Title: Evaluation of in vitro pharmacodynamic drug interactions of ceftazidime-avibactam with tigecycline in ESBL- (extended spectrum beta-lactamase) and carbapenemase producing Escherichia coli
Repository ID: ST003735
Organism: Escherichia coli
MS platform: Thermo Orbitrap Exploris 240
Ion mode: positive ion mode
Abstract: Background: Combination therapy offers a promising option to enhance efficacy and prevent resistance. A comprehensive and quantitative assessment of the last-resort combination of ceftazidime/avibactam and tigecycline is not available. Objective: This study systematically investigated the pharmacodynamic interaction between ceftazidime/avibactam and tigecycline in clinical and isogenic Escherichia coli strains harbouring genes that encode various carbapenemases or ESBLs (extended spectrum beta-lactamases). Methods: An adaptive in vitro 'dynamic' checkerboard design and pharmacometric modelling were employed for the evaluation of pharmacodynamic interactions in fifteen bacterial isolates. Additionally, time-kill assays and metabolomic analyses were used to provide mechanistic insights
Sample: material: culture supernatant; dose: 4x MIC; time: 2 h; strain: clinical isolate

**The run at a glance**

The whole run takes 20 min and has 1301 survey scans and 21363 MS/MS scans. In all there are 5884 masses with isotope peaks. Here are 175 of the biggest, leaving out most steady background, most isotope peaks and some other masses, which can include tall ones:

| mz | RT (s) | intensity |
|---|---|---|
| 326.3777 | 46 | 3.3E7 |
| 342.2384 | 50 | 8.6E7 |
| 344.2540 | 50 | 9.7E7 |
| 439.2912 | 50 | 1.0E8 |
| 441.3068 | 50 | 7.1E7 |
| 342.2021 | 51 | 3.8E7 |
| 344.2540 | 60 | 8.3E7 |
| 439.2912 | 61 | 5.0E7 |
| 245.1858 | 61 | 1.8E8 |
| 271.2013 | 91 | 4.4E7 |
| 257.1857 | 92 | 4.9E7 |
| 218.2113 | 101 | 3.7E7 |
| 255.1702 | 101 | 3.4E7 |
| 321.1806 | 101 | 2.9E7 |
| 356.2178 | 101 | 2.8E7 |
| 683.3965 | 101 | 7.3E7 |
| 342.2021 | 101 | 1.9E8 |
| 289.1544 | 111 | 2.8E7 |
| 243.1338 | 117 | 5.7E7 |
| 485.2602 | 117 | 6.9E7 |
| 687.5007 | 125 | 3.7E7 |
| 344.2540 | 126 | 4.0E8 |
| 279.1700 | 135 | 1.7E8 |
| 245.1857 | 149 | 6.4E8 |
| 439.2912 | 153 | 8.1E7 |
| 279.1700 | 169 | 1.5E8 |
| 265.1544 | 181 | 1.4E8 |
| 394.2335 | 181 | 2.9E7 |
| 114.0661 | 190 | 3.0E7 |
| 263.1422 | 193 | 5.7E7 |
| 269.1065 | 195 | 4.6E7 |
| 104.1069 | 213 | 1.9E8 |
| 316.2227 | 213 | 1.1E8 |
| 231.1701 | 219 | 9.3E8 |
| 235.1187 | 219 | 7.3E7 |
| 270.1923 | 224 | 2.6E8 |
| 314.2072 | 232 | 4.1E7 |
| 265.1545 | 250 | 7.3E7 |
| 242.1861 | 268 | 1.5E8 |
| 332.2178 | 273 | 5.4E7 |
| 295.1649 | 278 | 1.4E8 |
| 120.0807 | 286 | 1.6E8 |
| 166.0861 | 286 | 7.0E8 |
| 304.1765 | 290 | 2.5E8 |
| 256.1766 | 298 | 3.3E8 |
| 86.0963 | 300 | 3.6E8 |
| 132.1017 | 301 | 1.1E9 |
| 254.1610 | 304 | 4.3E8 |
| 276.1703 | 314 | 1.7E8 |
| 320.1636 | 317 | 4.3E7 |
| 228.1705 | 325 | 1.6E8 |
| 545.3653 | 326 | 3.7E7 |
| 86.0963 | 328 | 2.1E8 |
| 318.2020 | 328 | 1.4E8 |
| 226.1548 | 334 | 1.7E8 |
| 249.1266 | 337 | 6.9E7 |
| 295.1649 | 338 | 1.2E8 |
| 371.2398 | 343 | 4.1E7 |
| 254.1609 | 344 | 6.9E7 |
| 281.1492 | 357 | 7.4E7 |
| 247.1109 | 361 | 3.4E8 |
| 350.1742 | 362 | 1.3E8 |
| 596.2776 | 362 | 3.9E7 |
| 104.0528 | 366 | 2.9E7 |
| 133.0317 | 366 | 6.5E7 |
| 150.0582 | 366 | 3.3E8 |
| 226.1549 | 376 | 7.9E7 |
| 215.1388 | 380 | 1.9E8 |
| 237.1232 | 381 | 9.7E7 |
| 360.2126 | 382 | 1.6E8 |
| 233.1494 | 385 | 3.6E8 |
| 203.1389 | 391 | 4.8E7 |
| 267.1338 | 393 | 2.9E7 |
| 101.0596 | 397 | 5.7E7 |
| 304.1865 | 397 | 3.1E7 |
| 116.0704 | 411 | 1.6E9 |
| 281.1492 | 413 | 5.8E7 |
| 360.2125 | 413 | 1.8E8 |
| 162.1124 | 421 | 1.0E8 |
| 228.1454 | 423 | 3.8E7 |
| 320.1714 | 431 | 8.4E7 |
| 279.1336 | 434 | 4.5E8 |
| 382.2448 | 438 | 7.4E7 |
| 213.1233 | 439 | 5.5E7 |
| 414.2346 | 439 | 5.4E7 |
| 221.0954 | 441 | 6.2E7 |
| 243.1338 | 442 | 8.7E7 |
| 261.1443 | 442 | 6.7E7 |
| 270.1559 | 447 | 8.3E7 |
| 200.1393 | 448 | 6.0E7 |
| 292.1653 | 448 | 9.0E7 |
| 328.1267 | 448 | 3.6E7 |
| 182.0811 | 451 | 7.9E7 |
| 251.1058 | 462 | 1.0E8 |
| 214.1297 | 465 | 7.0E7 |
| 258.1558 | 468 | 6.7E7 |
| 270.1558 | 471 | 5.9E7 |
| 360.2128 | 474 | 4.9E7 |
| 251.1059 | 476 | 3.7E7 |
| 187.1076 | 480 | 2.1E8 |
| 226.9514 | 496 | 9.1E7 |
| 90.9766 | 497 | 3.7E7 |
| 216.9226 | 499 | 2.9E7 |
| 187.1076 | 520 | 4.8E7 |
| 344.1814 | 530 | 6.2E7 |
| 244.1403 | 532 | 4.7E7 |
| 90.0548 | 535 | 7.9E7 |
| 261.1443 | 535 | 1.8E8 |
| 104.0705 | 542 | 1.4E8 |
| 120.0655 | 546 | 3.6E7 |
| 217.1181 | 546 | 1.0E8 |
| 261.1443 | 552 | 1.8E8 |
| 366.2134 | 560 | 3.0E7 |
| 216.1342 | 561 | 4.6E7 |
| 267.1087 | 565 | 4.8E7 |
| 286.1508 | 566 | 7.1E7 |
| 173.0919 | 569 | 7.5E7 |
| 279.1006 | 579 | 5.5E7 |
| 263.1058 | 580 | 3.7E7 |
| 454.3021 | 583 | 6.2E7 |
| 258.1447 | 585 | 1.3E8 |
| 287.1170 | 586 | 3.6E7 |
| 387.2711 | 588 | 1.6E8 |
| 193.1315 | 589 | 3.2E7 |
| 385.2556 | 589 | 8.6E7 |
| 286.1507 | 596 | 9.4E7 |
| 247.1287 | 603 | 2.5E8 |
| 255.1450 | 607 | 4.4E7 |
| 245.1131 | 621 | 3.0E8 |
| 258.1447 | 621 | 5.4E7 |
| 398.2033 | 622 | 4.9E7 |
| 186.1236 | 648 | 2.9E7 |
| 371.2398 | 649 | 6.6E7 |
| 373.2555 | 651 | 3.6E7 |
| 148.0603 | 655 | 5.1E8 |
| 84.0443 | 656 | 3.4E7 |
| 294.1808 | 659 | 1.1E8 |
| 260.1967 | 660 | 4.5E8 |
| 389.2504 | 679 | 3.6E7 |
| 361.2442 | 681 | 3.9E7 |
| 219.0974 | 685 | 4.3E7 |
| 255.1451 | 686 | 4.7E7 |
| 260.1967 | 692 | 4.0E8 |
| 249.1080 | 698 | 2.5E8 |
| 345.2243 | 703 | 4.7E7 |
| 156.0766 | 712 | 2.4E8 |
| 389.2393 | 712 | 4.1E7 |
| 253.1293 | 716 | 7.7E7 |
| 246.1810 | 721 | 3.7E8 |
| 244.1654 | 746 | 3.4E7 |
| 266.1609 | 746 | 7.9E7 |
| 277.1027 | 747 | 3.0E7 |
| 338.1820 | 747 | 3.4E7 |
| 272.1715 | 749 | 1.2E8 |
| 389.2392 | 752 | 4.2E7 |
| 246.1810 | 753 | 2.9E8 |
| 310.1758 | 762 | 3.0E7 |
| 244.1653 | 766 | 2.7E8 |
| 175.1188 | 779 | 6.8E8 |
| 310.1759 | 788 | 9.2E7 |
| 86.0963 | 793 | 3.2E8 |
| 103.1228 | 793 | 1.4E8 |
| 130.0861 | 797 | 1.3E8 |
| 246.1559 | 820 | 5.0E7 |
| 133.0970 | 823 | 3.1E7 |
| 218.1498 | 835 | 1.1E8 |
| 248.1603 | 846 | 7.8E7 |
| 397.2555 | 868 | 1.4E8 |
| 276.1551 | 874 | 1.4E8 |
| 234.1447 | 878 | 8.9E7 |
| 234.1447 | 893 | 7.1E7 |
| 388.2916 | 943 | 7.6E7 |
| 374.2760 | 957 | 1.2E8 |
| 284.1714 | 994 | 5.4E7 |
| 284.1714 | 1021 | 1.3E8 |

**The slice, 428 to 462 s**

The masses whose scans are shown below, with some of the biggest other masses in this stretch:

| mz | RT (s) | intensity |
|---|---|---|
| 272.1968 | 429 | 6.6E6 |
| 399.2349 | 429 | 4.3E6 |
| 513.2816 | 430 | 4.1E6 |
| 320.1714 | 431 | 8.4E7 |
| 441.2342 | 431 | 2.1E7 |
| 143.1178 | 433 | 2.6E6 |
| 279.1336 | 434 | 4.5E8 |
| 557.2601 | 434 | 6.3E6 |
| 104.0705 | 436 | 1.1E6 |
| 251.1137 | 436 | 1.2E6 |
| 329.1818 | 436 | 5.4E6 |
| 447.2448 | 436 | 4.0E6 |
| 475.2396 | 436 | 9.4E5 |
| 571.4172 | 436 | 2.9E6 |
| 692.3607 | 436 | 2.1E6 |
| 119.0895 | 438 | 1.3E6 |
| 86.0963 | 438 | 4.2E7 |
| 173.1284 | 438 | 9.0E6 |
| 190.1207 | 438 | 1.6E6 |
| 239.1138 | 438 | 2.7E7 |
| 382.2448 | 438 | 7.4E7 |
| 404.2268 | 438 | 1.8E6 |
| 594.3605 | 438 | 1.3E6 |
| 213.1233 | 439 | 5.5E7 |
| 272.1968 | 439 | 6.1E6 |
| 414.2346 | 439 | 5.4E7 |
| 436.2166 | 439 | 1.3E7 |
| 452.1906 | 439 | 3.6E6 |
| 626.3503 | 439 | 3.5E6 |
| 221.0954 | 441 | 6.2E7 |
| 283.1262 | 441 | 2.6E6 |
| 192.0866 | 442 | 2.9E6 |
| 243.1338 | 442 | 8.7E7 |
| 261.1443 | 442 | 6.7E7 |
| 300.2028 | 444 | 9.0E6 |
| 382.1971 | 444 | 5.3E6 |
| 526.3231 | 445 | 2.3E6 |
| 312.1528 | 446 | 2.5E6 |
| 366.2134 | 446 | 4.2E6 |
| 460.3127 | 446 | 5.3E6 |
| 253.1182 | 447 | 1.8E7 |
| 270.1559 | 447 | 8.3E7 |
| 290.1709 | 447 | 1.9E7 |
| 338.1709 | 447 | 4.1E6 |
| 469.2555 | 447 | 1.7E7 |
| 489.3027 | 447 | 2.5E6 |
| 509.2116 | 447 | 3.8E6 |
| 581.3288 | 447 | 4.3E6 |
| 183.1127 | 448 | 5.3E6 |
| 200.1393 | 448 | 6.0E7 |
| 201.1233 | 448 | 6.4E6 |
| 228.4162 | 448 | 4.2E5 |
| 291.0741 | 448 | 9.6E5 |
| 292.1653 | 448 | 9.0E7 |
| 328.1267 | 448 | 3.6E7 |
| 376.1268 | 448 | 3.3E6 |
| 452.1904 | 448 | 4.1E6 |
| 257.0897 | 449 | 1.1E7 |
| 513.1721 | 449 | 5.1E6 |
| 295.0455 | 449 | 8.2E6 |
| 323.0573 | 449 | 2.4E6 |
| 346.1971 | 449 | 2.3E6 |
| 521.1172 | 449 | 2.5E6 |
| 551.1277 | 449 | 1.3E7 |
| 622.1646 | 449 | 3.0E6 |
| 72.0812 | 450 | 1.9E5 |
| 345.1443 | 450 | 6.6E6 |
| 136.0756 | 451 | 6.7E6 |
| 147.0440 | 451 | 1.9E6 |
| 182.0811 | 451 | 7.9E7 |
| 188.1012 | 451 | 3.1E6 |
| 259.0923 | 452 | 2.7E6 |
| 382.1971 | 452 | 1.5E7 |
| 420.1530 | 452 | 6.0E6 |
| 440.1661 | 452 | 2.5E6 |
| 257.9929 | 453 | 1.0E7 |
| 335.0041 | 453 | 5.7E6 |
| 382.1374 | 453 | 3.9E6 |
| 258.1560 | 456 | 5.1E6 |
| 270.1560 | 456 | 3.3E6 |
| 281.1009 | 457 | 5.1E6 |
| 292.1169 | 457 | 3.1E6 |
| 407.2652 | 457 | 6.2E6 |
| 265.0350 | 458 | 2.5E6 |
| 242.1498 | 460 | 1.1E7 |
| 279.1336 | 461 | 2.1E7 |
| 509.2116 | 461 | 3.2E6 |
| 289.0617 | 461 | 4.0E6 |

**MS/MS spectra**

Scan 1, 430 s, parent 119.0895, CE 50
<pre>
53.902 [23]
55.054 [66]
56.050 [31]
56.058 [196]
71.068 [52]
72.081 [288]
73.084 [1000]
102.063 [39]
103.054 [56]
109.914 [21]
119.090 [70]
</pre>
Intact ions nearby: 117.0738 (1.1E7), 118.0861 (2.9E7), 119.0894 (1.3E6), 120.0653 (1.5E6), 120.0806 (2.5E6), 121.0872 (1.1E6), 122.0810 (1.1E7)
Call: Losses from the precursor: CH2O2 to 73.084. No formula scored well. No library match.

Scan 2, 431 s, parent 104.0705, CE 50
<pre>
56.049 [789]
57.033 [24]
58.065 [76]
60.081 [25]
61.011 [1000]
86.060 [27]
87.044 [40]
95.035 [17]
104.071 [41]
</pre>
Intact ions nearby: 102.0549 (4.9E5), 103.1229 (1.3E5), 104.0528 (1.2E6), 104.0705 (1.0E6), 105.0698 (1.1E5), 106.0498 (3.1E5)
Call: Likely formula C4H9NO2 ([M+H]+, ion C4H10NO2+). Much of the strong signal is not assigned to this ion. The spectrum may be mixed.

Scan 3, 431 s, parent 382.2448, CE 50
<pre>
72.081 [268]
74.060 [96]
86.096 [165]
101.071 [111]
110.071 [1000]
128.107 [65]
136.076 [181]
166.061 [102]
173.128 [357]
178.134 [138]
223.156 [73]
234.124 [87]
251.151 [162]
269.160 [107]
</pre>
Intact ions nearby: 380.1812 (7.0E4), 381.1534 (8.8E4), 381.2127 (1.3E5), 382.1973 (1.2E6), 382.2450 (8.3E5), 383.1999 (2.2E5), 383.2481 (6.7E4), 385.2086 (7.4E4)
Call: Tentatively CCC(C)C(N)C(=O)NC(Cc1cnc[nH]1)C(=O)NC(CC(C)C)C(=O)O or a related isomer (C18H31N5O4, [M+H]+). Confidence 0.51. Class: Polypeptides. The spectrum may be mixed.
Peak formulas, by exact mass: m/z 72.081 C4H10N+; m/z 74.060 C3H8NO+; m/z 86.096 C5H12N+; m/z 101.071 C4H9N2O+; m/z 110.071 C5H8N3+; m/z 128.107 C7H14NO+; m/z 136.076 C8H10NO+; m/z 166.061 C7H8N3O2+; m/z 173.128 C8H17N2O2+; m/z 178.134 C10H16N3+; m/z 223.156 C11H19N4O+ (loss of C7H13NO3); m/z 234.124 C12H16N3O2+ (loss of C6H16N2O2); m/z 251.151 C12H19N4O2+ (loss of C6H13NO2); m/z 269.160 C12H21N4O3+ (loss of C6H11NO)

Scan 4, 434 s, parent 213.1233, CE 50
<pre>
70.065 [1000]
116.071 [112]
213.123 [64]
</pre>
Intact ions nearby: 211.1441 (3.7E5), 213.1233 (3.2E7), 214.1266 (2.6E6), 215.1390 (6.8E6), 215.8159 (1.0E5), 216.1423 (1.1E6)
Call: Tentatively Pro-Pro, O=C(O)C1CCCN1C(=O)C1CCCN1 or a related isomer (C10H16N2O3, [M+H]+). Confidence 0.60. Class: Carboxylic acids and derivatives.
Peak formulas, by exact mass: m/z 70.065 C4H8N+ (loss of C6H9NO3); m/z 116.071 C5H10NO2+ (loss of C5H7NO); m/z 213.123 precursor

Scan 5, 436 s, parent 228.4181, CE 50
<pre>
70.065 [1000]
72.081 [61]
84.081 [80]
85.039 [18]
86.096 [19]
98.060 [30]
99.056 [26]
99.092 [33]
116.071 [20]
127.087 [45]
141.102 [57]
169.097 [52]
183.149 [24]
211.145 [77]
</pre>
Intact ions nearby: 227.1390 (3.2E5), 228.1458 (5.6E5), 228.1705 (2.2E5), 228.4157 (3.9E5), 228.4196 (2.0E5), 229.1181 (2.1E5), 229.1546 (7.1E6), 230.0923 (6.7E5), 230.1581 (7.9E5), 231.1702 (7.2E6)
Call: No formula scored well. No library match. The spectrum may be mixed.

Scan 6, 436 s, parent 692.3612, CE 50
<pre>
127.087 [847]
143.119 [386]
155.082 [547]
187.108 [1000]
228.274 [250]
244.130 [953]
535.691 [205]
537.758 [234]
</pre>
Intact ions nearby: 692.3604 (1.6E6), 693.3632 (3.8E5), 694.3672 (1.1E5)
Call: Tentatively Gly-Val-Tyr, CC(C)C(NC(=O)CN)C(=O)NC(Cc1ccc(O)cc1)C(=O)O or a related isomer (C16H23N3O5, [2M+NH4]+). Another ion of the same compound would help confirm this. Confidence 0.52.
Peak formulas, by exact mass: m/z 127.087 C6H11N2O+; m/z 155.082 C7H11N2O2+; m/z 187.108 C8H15N2O3+

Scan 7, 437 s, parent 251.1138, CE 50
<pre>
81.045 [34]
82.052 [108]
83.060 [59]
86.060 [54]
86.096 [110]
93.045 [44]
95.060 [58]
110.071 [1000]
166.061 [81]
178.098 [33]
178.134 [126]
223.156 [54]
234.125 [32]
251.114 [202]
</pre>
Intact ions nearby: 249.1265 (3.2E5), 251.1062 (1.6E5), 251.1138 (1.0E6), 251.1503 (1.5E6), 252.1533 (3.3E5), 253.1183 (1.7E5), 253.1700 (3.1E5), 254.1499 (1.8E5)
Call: Likely formula C11H14N4O3 ([M+H]+, ion C11H15N4O3+). Confidence 0.87. Class: Carboxylic acids and derivatives. The spectrum may be mixed.
Peak formulas, by exact mass: m/z 83.060 C4H7N2+ (loss of C7H8N2O3); m/z 86.060 C4H8NO+ (loss of C7H7N3O2); m/z 86.096 C5H12N+ (loss of C6H3N3O3); m/z 93.045 C5H5N2+ (loss of C6H10N2O3); m/z 95.060 C5H7N2+ (loss of C6H8N2O3); m/z 110.071 C5H8N3+ (loss of C6H7NO3); m/z 166.061 C7H8N3O2+ (loss of C4H7NO); m/z 251.114 precursor

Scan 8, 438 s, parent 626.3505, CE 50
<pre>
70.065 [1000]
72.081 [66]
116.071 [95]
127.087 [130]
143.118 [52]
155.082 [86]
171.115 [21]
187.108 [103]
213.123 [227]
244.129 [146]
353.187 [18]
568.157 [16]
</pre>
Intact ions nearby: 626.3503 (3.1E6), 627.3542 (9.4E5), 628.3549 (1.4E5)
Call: By mass alone: 155.082 C7H11N2O2+, 143.118 C7H15N2O+, 127.087 C6H11N2O+, 116.071 C5H10NO2+, 72.081 C4H10N+, 70.065 C4H8N+. No formula scored well. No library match.

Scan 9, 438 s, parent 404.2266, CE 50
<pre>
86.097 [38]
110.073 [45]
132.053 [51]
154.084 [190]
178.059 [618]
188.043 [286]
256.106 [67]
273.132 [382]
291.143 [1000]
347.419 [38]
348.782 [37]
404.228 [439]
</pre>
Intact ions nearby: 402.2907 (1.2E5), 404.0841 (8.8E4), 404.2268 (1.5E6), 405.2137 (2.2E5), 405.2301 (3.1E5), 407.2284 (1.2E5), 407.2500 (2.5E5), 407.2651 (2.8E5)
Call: Elutes with scan 3, and the two masses fit one molecule, C18H31N5O4, as [M+H]+ there and [M+Na]+ here. From this scan alone: Tentatively CCC(C)C(NC(=O)C(Cc1cnc[nH]1)NC(=O)C(N)CC(C)C)C(=O)O or a related isomer (C18H31N5O4, [M+Na]+). Confidence 0.51. Class: Polypeptides.
Peak formulas, by exact mass: m/z 132.053 C5H7N3Na+; m/z 154.084 C6H13NNaO2+; m/z 178.059 C6H9N3NaO2+; m/z 188.043 C7H7N3NaO2+; m/z 256.106 C12H15N3NaO2+ (loss of C6H16N2O2); m/z 273.132 C12H18N4NaO2+ (loss of C6H13NO2); m/z 291.143 C12H20N4NaO3+ (loss of C6H11NO); m/z 404.228 precursor

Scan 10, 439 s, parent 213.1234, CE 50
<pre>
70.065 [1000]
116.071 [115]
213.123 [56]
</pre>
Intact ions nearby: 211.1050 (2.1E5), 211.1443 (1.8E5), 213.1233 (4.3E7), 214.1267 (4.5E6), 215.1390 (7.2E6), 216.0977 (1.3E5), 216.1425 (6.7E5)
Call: Tentatively Pro-Pro, O=C(O)C1CCCN1C(=O)C1CCCN1 or a related isomer (C10H16N2O3, [M+H]+). Confidence 0.60. Class: Carboxylic acids and derivatives.
Peak formulas, by exact mass: m/z 70.065 C4H8N+ (loss of C6H9NO3); m/z 116.071 C5H10NO2+ (loss of C5H7NO); m/z 213.123 precursor

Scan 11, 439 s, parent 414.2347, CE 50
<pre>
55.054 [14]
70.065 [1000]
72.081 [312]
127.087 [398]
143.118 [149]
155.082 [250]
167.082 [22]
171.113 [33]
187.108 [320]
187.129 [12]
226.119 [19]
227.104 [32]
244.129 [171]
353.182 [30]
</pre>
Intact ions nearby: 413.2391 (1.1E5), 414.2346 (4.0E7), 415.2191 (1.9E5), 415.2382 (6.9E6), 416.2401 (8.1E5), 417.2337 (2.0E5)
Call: Tentatively CC(N)C(=O)NC(C(=O)NCC(=O)N1CCCC1C(=O)NC(C)C(=O)O)C(C)C or a related isomer (C18H31N5O6, [M+H]+). Confidence 0.51. Class: Polypeptides.
Structure candidates for C18H31N5O6 [M+H]+, most likely first: 0.39 CC(N)C(=O)NC(C(=O)NCC(=O)N1CCCC1C(=O)NC(C)C(=O)O)C(C)C; 0.03 CC(NC(=O)C1CCCN1C(=O)CNC(=O)C(C)NC(=O)C(N)C(C)C)C(=O)O (in silico); 0.58 none of these
Peak formulas, by exact mass: m/z 70.065 C4H8N+; m/z 72.081 C4H10N+; m/z 127.087 C6H11N2O+; m/z 143.118 C7H15N2O+; m/z 155.082 C7H11N2O2+; m/z 187.108 C8H15N2O3+; m/z 244.129 C10H18N3O4+ (loss of C8H14N2O2)

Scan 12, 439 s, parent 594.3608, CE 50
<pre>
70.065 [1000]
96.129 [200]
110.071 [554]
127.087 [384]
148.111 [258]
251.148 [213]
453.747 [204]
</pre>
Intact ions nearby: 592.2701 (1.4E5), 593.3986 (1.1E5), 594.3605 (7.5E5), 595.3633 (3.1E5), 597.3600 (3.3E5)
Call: By mass alone: 110.071 C5H8N3+, 70.065 C4H8N+. No formula scored well. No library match.

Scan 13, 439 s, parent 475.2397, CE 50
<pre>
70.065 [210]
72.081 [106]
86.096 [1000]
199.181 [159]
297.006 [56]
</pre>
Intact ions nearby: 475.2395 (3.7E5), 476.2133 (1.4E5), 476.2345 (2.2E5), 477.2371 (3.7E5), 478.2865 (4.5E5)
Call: Likely formula C20H34N4O9 ([M+H]+, ion C20H35N4O9+). Confidence 0.72. Class: Polypeptides.
Peak formulas, by exact mass: m/z 70.065 C4H8N+; m/z 72.081 C4H10N+; m/z 86.096 C5H12N+; m/z 199.181 C11H23N2O+

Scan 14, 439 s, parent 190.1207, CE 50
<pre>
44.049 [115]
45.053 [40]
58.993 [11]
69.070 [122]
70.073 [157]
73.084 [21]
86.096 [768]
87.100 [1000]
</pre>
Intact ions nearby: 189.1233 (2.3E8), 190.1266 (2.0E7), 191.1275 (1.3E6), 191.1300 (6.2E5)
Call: By mass alone: 86.096 C5H12N+, 69.070 C5H9+, 44.049 C2H6N+. No formula scored well. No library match. The spectrum may be mixed.

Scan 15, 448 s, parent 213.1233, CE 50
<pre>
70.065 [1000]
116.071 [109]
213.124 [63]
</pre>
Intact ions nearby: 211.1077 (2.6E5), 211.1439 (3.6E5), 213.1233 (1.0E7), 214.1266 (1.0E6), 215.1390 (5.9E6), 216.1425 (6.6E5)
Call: Tentatively Pro-Pro, O=C(O)C1CCCN1C(=O)C1CCCN1 or a related isomer (C10H16N2O3, [M+H]+). Confidence 0.60. Class: Carboxylic acids and derivatives.
Peak formulas, by exact mass: m/z 70.065 C4H8N+ (loss of C6H9NO3); m/z 116.071 C5H10NO2+ (loss of C5H7NO); m/z 213.124 precursor

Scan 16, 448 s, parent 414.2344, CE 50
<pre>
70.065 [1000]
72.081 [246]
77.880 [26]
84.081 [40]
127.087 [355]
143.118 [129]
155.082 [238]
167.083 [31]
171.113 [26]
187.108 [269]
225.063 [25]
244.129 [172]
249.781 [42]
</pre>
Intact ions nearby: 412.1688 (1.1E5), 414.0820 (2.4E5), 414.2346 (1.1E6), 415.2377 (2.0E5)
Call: Tentatively CC(N)C(=O)NC(C(=O)NCC(=O)N1CCCC1C(=O)NC(C)C(=O)O)C(C)C or a related isomer (C18H31N5O6, [M+H]+). Confidence 0.51. Class: Polypeptides.
Structure candidates for C18H31N5O6 [M+H]+, most likely first: 0.39 CC(N)C(=O)NC(C(=O)NCC(=O)N1CCCC1C(=O)NC(C)C(=O)O)C(C)C; 0.03 CC(NC(=O)C1CCCN1C(=O)CNC(=O)C(C)NC(=O)C(N)C(C)C)C(=O)O (in silico); 0.58 none of these
Peak formulas, by exact mass: m/z 70.065 C4H8N+; m/z 72.081 C4H10N+; m/z 84.081 C5H10N+; m/z 127.087 C6H11N2O+; m/z 143.118 C7H15N2O+; m/z 155.082 C7H11N2O2+; m/z 187.108 C8H15N2O3+; m/z 244.129 C10H18N3O4+ (loss of C8H14N2O2)

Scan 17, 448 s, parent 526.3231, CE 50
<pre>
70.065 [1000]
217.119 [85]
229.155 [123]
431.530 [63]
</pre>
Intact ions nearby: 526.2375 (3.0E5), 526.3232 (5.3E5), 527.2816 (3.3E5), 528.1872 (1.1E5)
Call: Likely formula C25H43N5O7 ([M+H]+, ion C25H44N5O7+). Confidence 0.93. Class: Polypeptides. This scan alone may not settle the call.
Peak formulas, by exact mass: m/z 70.065 C4H8N+; m/z 217.119 C9H17N2O4+; m/z 229.155 C11H21N2O3+

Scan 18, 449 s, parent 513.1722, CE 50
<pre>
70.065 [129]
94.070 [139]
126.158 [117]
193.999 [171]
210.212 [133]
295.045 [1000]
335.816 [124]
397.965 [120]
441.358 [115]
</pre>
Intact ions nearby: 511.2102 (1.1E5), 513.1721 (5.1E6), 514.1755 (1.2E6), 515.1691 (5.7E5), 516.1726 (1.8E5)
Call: By mass alone: 70.065 C4H8N+. Candidate ion formulas, none certain: C23H33N2O7S2+ 0.29. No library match.

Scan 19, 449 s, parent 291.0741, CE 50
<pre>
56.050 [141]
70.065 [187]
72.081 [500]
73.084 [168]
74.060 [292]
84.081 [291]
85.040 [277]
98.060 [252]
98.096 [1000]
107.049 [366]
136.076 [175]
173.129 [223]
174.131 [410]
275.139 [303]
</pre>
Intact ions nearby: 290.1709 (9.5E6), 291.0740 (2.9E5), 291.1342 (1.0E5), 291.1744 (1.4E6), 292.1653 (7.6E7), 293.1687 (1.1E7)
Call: Likely Ser-phe, NC(CO)C(=O)NC(Cc1ccccc1)C(=O)O or a close isomer (C12H16N2O4, [M+K]+). Confidence 0.87. Class: Carboxylic acids and derivatives. Another ion of the same compound would help confirm this. The spectrum may be mixed.
Peak formulas, by exact mass: m/z 56.050 C3H6N+; m/z 70.065 C4H8N+; m/z 72.081 C4H10N+; m/z 74.060 C3H8NO+; m/z 84.081 C5H10N+; m/z 85.040 C3H5N2O+; m/z 98.060 C5H8NO+ (loss of C7H8KNO3); m/z 98.096 C6H12N+ (loss of C6H4KNO4); m/z 107.049 C7H7O+ (loss of C5H9KN2O3); m/z 136.076 C8H10NO+ (loss of C4H6KNO3)

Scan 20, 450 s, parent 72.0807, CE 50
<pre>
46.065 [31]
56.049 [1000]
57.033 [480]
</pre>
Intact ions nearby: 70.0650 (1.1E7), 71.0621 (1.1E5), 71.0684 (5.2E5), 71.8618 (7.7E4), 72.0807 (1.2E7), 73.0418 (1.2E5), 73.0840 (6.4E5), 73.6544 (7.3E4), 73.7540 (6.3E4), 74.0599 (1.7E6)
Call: Composition C4H10N+; not identified further. May be an in-source fragment. Confidence 0.99.
Peak formulas, by exact mass: m/z 56.049 C3H6N+ (loss of CH4)

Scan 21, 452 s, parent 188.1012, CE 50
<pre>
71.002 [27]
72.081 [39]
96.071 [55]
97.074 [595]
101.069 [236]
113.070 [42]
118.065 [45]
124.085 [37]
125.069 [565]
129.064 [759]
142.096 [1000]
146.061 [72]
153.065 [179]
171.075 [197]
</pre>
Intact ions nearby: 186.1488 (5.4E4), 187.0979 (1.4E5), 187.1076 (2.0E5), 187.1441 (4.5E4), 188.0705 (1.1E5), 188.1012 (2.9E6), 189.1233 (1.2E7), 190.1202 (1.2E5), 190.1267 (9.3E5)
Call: Losses from the precursor: NH3 to 171.075, H2O + NH3 to 153.065, CH2O2 to 142.096. No formula scored well. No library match.

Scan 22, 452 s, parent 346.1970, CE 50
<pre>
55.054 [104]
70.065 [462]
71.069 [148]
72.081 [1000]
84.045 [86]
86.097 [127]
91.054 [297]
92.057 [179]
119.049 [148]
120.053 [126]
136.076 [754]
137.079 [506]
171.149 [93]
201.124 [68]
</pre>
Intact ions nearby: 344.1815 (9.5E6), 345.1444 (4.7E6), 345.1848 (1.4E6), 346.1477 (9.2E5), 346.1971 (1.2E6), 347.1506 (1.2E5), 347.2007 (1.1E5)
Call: Tentatively Glu-Val-Val, CC(C)C(NC(=O)C(NC(=O)C(N)CCC(=O)O)C(C)C)C(=O)O or a related isomer (C15H27N3O6, [M+H]+). Confidence 0.51.
Structure candidates for C15H27N3O6 [M+H]+, most likely first: 0.08 Glu-Val-Val, CC(C)C(NC(=O)C(NC(=O)C(N)CCC(=O)O)C(C)C)C(=O)O; 0.08 Val-Glu-Val, CC(C)C(N)C(=O)NC(CCC(=O)O)C(=O)NC(C(=O)O)C(C)C; 0.04 Val-Val-Glu, CC(C)C(N)C(=O)NC(C(=O)NC(CCC(=O)O)C(=O)O)C(C)C; 0.80 none of these
Peak formulas, by exact mass: m/z 55.054 C4H7+; m/z 70.065 C4H8N+; m/z 72.081 C4H10N+; m/z 84.045 C4H6NO+; m/z 86.097 C5H12N+; m/z 91.054 C7H7+; m/z 119.049 C8H7O+; m/z 136.076 C8H10NO+; m/z 171.149 C9H19N2O+ (loss of C6H9NO5); m/z 201.124 C9H17N2O3+ (loss of C6H11NO3)

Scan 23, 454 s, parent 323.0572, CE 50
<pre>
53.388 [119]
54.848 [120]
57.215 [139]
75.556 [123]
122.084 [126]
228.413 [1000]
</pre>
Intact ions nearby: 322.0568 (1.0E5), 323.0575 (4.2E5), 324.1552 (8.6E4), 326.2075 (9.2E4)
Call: Ion formula probably C11H16KN4O3S+. Another ion of the same compound would help confirm this. Much of the strong signal is not assigned to this ion.

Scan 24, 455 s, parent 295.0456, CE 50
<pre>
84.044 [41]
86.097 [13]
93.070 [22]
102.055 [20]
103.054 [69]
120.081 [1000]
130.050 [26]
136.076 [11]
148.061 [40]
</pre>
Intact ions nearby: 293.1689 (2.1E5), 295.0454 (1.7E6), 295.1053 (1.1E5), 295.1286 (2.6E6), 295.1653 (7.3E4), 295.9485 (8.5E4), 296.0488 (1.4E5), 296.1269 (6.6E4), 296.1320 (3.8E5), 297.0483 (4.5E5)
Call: By mass alone: 103.054 C8H7+. No formula scored well. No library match. The spectrum may be mixed.

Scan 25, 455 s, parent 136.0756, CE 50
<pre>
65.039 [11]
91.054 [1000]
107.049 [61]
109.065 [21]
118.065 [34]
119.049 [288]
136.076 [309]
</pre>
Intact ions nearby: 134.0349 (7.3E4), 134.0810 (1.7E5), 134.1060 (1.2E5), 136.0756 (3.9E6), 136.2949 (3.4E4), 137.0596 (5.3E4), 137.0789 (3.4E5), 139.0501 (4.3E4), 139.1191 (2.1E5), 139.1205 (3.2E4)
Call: Composition C8H10NO+; not identified further. May be an in-source fragment. Confidence 1.00.
Peak formulas, by exact mass: m/z 91.054 C7H7+ (loss of CH3NO); m/z 107.049 C7H7O+ (loss of CH3N); m/z 119.049 C8H7O+ (loss of NH3); m/z 136.076 precursor

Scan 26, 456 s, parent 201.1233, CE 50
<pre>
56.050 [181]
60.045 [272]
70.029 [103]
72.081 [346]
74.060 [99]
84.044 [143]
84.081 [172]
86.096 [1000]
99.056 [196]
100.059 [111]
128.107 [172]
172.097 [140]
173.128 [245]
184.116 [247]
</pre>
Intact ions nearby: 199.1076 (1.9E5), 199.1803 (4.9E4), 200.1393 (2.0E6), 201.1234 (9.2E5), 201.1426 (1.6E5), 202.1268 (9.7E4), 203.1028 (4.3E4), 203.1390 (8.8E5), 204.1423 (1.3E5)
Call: Composition C9H17N2O3+; not identified further. Confidence 1.00.
Structure candidates for C9H16N2O3 [M+H]+, most likely first: 0.10 Cyclo-(Ile-Ser), CCC(C)C1NC(=O)C(CO)NC1=O; 0.04 CC(C)CC1N=C(O)C(CO)N=C1O; 0.86 none of these
Peak formulas, by exact mass: m/z 56.050 C3H6N+ (loss of C6H11NO3); m/z 60.045 C2H6NO+ (loss of C7H11NO2); m/z 70.029 C3H4NO+ (loss of C6H13NO2); m/z 72.081 C4H10N+ (loss of C5H7NO3); m/z 74.060 C3H8NO+ (loss of C6H9NO2); m/z 84.044 C4H6NO+ (loss of C5H11NO2); m/z 84.081 C5H10N+ (loss of C4H7NO3); m/z 86.096 C5H12N+ (loss of C4H5NO3); m/z 99.056 C4H7N2O+ (loss of C5H10O2); m/z 128.107 C7H14NO+ (loss of C2H3NO2); m/z 172.097 C8H14NO3+ (loss of CH3N); m/z 173.128 C8H17N2O2+ (loss of CO)

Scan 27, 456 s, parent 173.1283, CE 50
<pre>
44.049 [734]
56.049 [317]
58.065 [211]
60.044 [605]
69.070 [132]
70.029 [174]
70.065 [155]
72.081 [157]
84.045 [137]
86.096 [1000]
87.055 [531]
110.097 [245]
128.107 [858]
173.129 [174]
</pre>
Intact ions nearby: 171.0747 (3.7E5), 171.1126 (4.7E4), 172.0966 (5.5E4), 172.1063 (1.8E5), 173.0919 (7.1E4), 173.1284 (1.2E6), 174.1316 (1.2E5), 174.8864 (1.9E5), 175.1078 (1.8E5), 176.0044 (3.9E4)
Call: Composition C8H17N2O2+; not identified further. Confidence 0.95.
Peak formulas, by exact mass: m/z 44.049 C2H6N+ (loss of C6H11NO2); m/z 56.049 C3H6N+ (loss of C5H11NO2); m/z 58.065 C3H8N+ (loss of C5H9NO2); m/z 60.044 C2H6NO+ (loss of C6H11NO); m/z 69.070 C5H9+ (loss of C3H8N2O2); m/z 70.029 C3H4NO+ (loss of C5H13NO); m/z 70.065 C4H8N+ (loss of C4H9NO2); m/z 72.081 C4H10N+ (loss of C4H7NO2); m/z 84.045 C4H6NO+ (loss of C4H11NO); m/z 86.096 C5H12N+ (loss of C3H5NO2); m/z 87.055 C3H7N2O+ (loss of C5H10O); m/z 110.097 C7H12N+ (loss of CH5NO2); m/z 128.107 C7H14NO+ (loss of CH3NO); m/z 173.129 precursor

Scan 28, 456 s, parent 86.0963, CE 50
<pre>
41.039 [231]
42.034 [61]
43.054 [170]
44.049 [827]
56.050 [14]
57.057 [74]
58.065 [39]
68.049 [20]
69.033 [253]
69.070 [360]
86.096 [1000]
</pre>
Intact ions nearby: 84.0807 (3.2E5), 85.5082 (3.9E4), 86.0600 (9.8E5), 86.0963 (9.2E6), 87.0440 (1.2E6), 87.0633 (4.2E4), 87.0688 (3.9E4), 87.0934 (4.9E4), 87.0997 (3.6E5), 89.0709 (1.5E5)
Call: Composition C5H12N+; not identified further. May be an in-source fragment. Confidence 1.00.
Peak formulas, by exact mass: m/z 41.039 C3H5+ (loss of C2H7N); m/z 42.034 C2H4N+ (loss of C3H8); m/z 43.054 C3H7+ (loss of C2H5N); m/z 44.049 C2H6N+ (loss of C3H6); m/z 58.065 C3H8N+ (loss of C2H4); m/z 69.070 C5H9+ (loss of NH3); m/z 86.096 precursor

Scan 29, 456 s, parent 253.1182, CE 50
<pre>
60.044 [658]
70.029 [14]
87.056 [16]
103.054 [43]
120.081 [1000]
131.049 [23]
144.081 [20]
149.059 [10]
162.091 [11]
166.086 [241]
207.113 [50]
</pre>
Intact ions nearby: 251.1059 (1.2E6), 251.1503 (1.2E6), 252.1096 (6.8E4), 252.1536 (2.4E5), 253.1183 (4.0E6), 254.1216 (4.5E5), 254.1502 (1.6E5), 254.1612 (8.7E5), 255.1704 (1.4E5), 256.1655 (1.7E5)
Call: Elutes with scan 19, and together they fit one molecule, C12H16N2O4, as [M+K]+ there and [M+H]+ here. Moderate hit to Ser-phe, O=C(NC(Cc1ccccc1)C(=O)O)C(N)CO; C12H16N2O4 as [M+H]+. The formula is firmer than the structure. Belongs to Carboxylic acids and derivatives.
Peak formulas, by exact mass: m/z 60.044 C2H6NO+ (loss of C10H11NO3); m/z 87.056 C3H7N2O+ (loss of C9H10O3); m/z 120.081 C8H10N+ (loss of C4H7NO4); m/z 131.049 C9H7O+ (loss of C3H10N2O3); m/z 144.081 C10H10N+ (loss of C2H7NO4); m/z 149.059 C9H9O2+ (loss of C3H8N2O2); m/z 162.091 C10H12NO+ (loss of C2H5NO3); m/z 166.086 C9H12NO2+ (loss of C3H5NO2); m/z 207.113 C11H15N2O2+ (loss of CH2O2)

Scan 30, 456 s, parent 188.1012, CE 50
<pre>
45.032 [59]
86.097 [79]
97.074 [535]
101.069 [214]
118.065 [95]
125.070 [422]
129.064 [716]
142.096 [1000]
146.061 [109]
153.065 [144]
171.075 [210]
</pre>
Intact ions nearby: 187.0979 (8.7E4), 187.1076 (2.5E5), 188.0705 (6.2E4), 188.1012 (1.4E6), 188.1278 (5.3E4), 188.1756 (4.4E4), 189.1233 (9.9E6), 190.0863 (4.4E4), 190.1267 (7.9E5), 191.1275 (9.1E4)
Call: Losses from the precursor: NH3 to 171.075, H2O + NH3 to 153.065, CH2O2 to 142.096. By mass alone: 86.097 C5H12N+. No formula scored well. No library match.

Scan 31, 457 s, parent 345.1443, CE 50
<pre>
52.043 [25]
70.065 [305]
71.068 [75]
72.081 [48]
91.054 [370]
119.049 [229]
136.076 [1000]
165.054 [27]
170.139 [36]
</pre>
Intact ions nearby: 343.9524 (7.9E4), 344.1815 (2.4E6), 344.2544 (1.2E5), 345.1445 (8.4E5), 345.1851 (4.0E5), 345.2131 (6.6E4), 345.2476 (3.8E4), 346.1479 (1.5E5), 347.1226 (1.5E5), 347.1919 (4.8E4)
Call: Likely Tyr-Tyr, NC(Cc1ccc(O)cc1)C(=O)NC(Cc1ccc(O)cc1)C(=O)O or a close isomer (C18H20N2O5, [M+H]+). Confidence 0.85. Class: Carboxylic acids and derivatives.
Peak formulas, by exact mass: m/z 70.065 C4H8N+; m/z 72.081 C4H10N+; m/z 91.054 C7H7+; m/z 119.049 C8H7O+; m/z 136.076 C8H10NO+

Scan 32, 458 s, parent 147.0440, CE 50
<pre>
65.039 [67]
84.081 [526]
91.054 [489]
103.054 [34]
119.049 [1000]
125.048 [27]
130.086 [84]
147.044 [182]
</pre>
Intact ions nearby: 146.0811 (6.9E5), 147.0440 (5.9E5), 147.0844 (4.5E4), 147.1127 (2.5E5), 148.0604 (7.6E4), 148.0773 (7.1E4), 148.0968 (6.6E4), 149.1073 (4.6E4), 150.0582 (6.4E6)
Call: Losses from the precursor: CO to 119.049. By mass alone: 91.054 C7H7+, 84.081 C5H10N+, 65.039 C5H5+. No formula scored well. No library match.

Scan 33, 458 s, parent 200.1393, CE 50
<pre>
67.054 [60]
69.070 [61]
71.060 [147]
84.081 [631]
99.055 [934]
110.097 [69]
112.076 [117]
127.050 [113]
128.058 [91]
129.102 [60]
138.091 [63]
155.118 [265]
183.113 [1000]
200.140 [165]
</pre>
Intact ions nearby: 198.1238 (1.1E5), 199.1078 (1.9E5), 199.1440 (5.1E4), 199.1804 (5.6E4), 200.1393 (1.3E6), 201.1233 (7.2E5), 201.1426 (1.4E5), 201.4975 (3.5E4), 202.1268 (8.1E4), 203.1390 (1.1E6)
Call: Composition C9H18N3O2+; not identified further. Confidence 0.99. Class: Carboxylic acids and derivatives.
Structure candidates for C9H17N3O2 [M+H]+, most likely first: 0.27 3-(4-aminobutyl)-6-methylpiperazine-2,5-dione, CC1NC(=O)C(CCCCN)NC1=O; 0.73 none of these
Peak formulas, by exact mass: m/z 67.054 C5H7+ (loss of C4H11N3O2); m/z 69.070 C5H9+ (loss of C4H9N3O2); m/z 71.060 C3H7N2+ (loss of C6H11NO2); m/z 84.081 C5H10N+ (loss of C4H8N2O2); m/z 99.055 C4H7N2O+ (loss of C5H11NO); m/z 110.097 C7H12N+ (loss of C2H6N2O2); m/z 112.076 C6H10NO+ (loss of C3H8N2O); m/z 127.050 C5H7N2O2+ (loss of C4H11N); m/z 129.102 C6H13N2O+ (loss of C3H5NO); m/z 138.091 C8H12NO+ (loss of CH6N2O); m/z 155.118 C8H15N2O+ (loss of CH3NO); m/z 183.113 C9H15N2O2+ (loss of NH3); m/z 200.140 precursor

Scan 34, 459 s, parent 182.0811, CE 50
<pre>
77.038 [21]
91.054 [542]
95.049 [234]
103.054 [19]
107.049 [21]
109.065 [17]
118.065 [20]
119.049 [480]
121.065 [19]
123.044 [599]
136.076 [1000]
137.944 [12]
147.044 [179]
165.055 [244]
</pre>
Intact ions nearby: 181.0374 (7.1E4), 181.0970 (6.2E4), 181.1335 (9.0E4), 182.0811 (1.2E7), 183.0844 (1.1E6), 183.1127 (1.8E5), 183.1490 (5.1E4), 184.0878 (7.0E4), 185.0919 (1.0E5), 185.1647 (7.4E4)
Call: Putatively Tyrosine (C9H11NO3, [M+H]+): NC(Cc1ccc(O)cc1)C(=O)O. Class: Carboxylic acids and derivatives.
Peak formulas, by exact mass: m/z 91.054 C7H7+ (loss of C2H5NO3); m/z 95.049 C6H7O+ (loss of C3H5NO2); m/z 103.054 C8H7+ (loss of CH5NO3); m/z 107.049 C7H7O+ (loss of C2H5NO2); m/z 109.065 C7H9O+ (loss of C2H3NO2); m/z 118.065 C8H8N+ (loss of CH2O2 + H2O); m/z 119.049 C8H7O+ (loss of CH5NO2); m/z 121.065 C8H9O+ (loss of CH3NO2); m/z 123.044 C7H7O2+ (loss of C2H5NO); m/z 136.076 C8H10NO+ (loss of CH2O2); m/z 147.044 C9H7O2+ (loss of H2O + NH3); m/z 165.055 C9H9O3+ (loss of NH3)

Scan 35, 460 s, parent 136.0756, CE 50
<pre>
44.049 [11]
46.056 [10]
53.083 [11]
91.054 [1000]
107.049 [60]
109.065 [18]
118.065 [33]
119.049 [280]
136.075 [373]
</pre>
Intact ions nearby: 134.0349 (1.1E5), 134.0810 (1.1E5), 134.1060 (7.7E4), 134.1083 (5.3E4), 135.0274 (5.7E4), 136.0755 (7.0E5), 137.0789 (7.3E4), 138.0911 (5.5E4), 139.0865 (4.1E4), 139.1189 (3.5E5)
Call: Elutes with scan 34, whose fragments include this mass, so it may be a piece broken off in the ion source. Without that clue: Composition C8H10NO+; not identified further. May be an in-source fragment. Confidence 1.00.
Peak formulas, by exact mass: m/z 91.054 C7H7+ (loss of CH3NO); m/z 107.049 C7H7O+ (loss of CH3N); m/z 119.049 C8H7O+ (loss of NH3); m/z 136.075 precursor

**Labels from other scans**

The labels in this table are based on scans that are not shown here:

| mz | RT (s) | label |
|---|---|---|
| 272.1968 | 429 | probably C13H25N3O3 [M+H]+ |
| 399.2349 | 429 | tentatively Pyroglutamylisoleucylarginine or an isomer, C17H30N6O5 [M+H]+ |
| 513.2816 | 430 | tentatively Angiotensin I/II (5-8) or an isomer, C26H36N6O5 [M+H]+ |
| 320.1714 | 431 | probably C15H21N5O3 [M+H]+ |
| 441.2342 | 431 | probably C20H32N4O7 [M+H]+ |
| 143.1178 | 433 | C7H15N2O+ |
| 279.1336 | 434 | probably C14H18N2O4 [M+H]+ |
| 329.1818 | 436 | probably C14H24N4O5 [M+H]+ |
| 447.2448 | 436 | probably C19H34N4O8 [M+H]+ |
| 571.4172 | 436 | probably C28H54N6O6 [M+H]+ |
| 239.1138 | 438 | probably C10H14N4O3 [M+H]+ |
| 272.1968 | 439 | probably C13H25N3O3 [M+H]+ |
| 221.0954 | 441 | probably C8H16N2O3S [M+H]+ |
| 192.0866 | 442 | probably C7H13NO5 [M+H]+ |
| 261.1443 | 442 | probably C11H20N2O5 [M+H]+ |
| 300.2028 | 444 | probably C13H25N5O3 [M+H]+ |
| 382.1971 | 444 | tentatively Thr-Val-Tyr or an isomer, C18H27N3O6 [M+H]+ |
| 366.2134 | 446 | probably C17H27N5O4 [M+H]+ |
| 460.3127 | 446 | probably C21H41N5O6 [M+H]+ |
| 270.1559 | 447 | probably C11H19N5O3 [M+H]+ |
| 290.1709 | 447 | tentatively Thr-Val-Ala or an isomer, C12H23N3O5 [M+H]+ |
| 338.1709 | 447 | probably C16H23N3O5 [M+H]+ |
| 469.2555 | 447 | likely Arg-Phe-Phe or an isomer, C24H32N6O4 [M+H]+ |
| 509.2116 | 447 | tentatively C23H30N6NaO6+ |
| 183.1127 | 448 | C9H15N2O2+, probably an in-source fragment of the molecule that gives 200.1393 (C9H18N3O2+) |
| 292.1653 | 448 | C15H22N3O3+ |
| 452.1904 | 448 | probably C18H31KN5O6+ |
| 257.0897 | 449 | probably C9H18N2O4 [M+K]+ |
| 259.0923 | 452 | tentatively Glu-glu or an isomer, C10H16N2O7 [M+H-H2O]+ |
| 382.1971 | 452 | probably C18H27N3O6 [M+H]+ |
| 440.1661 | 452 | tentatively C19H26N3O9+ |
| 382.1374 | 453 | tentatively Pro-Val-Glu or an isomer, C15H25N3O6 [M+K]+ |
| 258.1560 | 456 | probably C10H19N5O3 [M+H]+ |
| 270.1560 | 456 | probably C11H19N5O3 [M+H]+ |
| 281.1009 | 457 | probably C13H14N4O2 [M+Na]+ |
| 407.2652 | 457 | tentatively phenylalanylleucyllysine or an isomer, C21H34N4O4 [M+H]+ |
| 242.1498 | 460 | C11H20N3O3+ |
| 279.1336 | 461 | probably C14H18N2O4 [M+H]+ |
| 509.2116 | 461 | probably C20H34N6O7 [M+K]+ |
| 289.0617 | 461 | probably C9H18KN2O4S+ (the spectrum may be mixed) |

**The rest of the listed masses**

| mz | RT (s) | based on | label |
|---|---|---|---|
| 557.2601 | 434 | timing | probably [2M+H]+ of the molecule that gives 279.1336 (C14H18N2O4) |
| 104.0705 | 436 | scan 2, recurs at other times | probably C4H9NO2 [M+H]+ (the spectrum may be mixed) (perhaps background, or a peak's tail) |
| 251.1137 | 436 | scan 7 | probably C11H14N4O3 [M+H]+ (the spectrum may be mixed) |
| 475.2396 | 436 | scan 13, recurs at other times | probably C20H34N4O9 [M+H]+ (perhaps background, or a peak's tail) |
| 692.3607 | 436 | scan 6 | tentatively Gly-Val-Tyr or an isomer, C16H23N3O5 [2M+NH4]+ |
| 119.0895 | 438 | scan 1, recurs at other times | unlabelled (perhaps background, or a peak's tail) |
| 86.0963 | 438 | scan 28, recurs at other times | C5H12N+ (perhaps background, or a peak's tail) |
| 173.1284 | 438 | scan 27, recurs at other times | C8H17N2O2+ (perhaps background, or a peak's tail) |
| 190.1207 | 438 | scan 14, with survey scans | probably an isotope peak of 189.1233 |
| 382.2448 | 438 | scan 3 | tentatively CCC(C)C(N)C(=O)NC(Cc1cnc[nH]1)C(=O)NC(CC(C)C)C(=O)O or an isomer, C18H31N5O4 [M+H]+ (the spectrum may be mixed) |
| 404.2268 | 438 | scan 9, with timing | tentatively CCC(C)C(NC(=O)C(Cc1cnc[nH]1)NC(=O)C(N)CC(C)C)C(=O)O or an isomer, C18H31N5O4 [M+Na]+, though it may just be [M+Na]+ of the molecule that gives 382.2448 (C18H31N5O4) |
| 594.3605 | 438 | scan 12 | unlabelled |
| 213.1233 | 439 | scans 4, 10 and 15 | tentatively Pro-Pro or an isomer, C10H16N2O3 [M+H]+ |
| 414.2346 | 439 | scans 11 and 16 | tentatively CC(N)C(=O)NC(C(=O)NCC(=O)N1CCCC1C(=O)NC(C)C(=O)O)C(C)C or an isomer, C18H31N5O6 [M+H]+ |
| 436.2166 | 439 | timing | probably [M+Na]+ of the molecule that gives 414.2346 (C18H31N5O6) |
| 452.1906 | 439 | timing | probably [M+K]+ of the molecule that gives 414.2346 (C18H31N5O6) |
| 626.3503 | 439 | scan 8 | unlabelled |
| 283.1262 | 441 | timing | probably [M+Na]+ of the molecule that gives 261.1443 (C11H20N2O5) |
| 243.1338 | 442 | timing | probably [M+H-H2O]+ of the molecule that gives 261.1443 (C11H20N2O5) |
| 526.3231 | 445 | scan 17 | probably C25H43N5O7 [M+H]+ |
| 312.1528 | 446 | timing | probably [M+Na]+ of the molecule that gives 290.1709 (tentatively Thr-Val-Ala or an isomer) |
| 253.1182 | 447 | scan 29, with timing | probably [M+H]+ of the molecule that gives 291.0741 (likely Ser-phe or an isomer) |
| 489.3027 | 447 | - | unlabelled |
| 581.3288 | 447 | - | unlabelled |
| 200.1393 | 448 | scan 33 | C9H18N3O2+ |
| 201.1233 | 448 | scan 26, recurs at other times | C9H17N2O3+ (perhaps background, or a peak's tail) |
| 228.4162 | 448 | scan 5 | unlabelled |
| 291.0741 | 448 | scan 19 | likely Ser-phe or an isomer, C12H16N2O4 [M+K]+ (the spectrum may be mixed) |
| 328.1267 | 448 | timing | probably [M+K]+ of the molecule that gives 290.1709 (tentatively Thr-Val-Ala or an isomer) |
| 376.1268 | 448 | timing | probably [M+K]+ of the molecule that gives 338.1709 (C16H23N3O5) |
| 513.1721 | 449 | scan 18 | unlabelled |
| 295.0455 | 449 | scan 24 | unlabelled |
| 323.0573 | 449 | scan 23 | tentatively C11H16KN4O3S+ (the spectrum may be mixed) |
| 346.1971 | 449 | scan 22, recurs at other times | tentatively Glu-Val-Val or an isomer, C15H27N3O6 [M+H]+ (perhaps background, or a peak's tail) |
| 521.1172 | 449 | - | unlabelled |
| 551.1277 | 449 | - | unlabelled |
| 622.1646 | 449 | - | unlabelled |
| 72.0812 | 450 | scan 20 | C4H10N+ |
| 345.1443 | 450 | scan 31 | likely Tyr-Tyr or an isomer, C18H20N2O5 [M+H]+ |
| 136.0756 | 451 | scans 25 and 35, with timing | C8H10NO+, probably an in-source fragment of the molecule that gives 182.0811 (putatively Tyrosine) |
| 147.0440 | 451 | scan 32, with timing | probably an in-source fragment of the molecule that gives 182.0811 (putatively Tyrosine) |
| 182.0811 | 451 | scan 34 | putatively Tyrosine, C9H11NO3 [M+H]+ |
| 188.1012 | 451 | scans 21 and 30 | unlabelled |
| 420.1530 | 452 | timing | probably [M+K]+ of the molecule that gives 382.1971 (C18H27N3O6) |
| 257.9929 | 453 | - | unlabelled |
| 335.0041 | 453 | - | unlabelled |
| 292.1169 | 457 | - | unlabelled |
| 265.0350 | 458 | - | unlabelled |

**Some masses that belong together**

- At 434 s, 2 masses probably come from one molecule, C14H18N2O4: 279.1336 [M+H]+ and 557.2601 [2M+H]+.
- At 439 s, 3 masses probably come from one molecule, tentatively CC(N)C(=O)NC(C(=O)NCC(=O)N1CCCC1C(=O)NC(C)C(=O)O)C(C)C or an isomer (C18H31N5O6): 414.2346 [M+H]+, 436.2166 [M+Na]+ and 452.1906 [M+K]+.
- At 442 s, 3 masses probably come from one molecule, C11H20N2O5: 261.1443 [M+H]+, 283.1262 [M+Na]+ and 243.1338 [M+H-H2O]+.
- At 447 s, 3 masses probably come from one molecule, tentatively Thr-Val-Ala or an isomer (C12H23N3O5): 290.1709 [M+H]+, 312.1528 [M+Na]+ and 328.1267 [M+K]+.
- At 447 s, 2 masses probably come from one molecule, C16H23N3O5: 338.1709 [M+H]+ and 376.1268 [M+K]+.
- At 448 s, 2 masses probably come from one molecule, likely Ser-phe or an isomer (C12H16N2O4): 291.0741 [M+K]+ and 253.1182 [M+H]+.
- At 451 s, 3 masses probably come from one molecule, putatively Tyrosine (C9H11NO3): 182.0811 [M+H]+, 136.0756 fragment and 147.0440 fragment.
- At 452 s, 2 masses probably come from one molecule, C18H27N3O6: 382.1971 [M+H]+ and 420.1530 [M+K]+.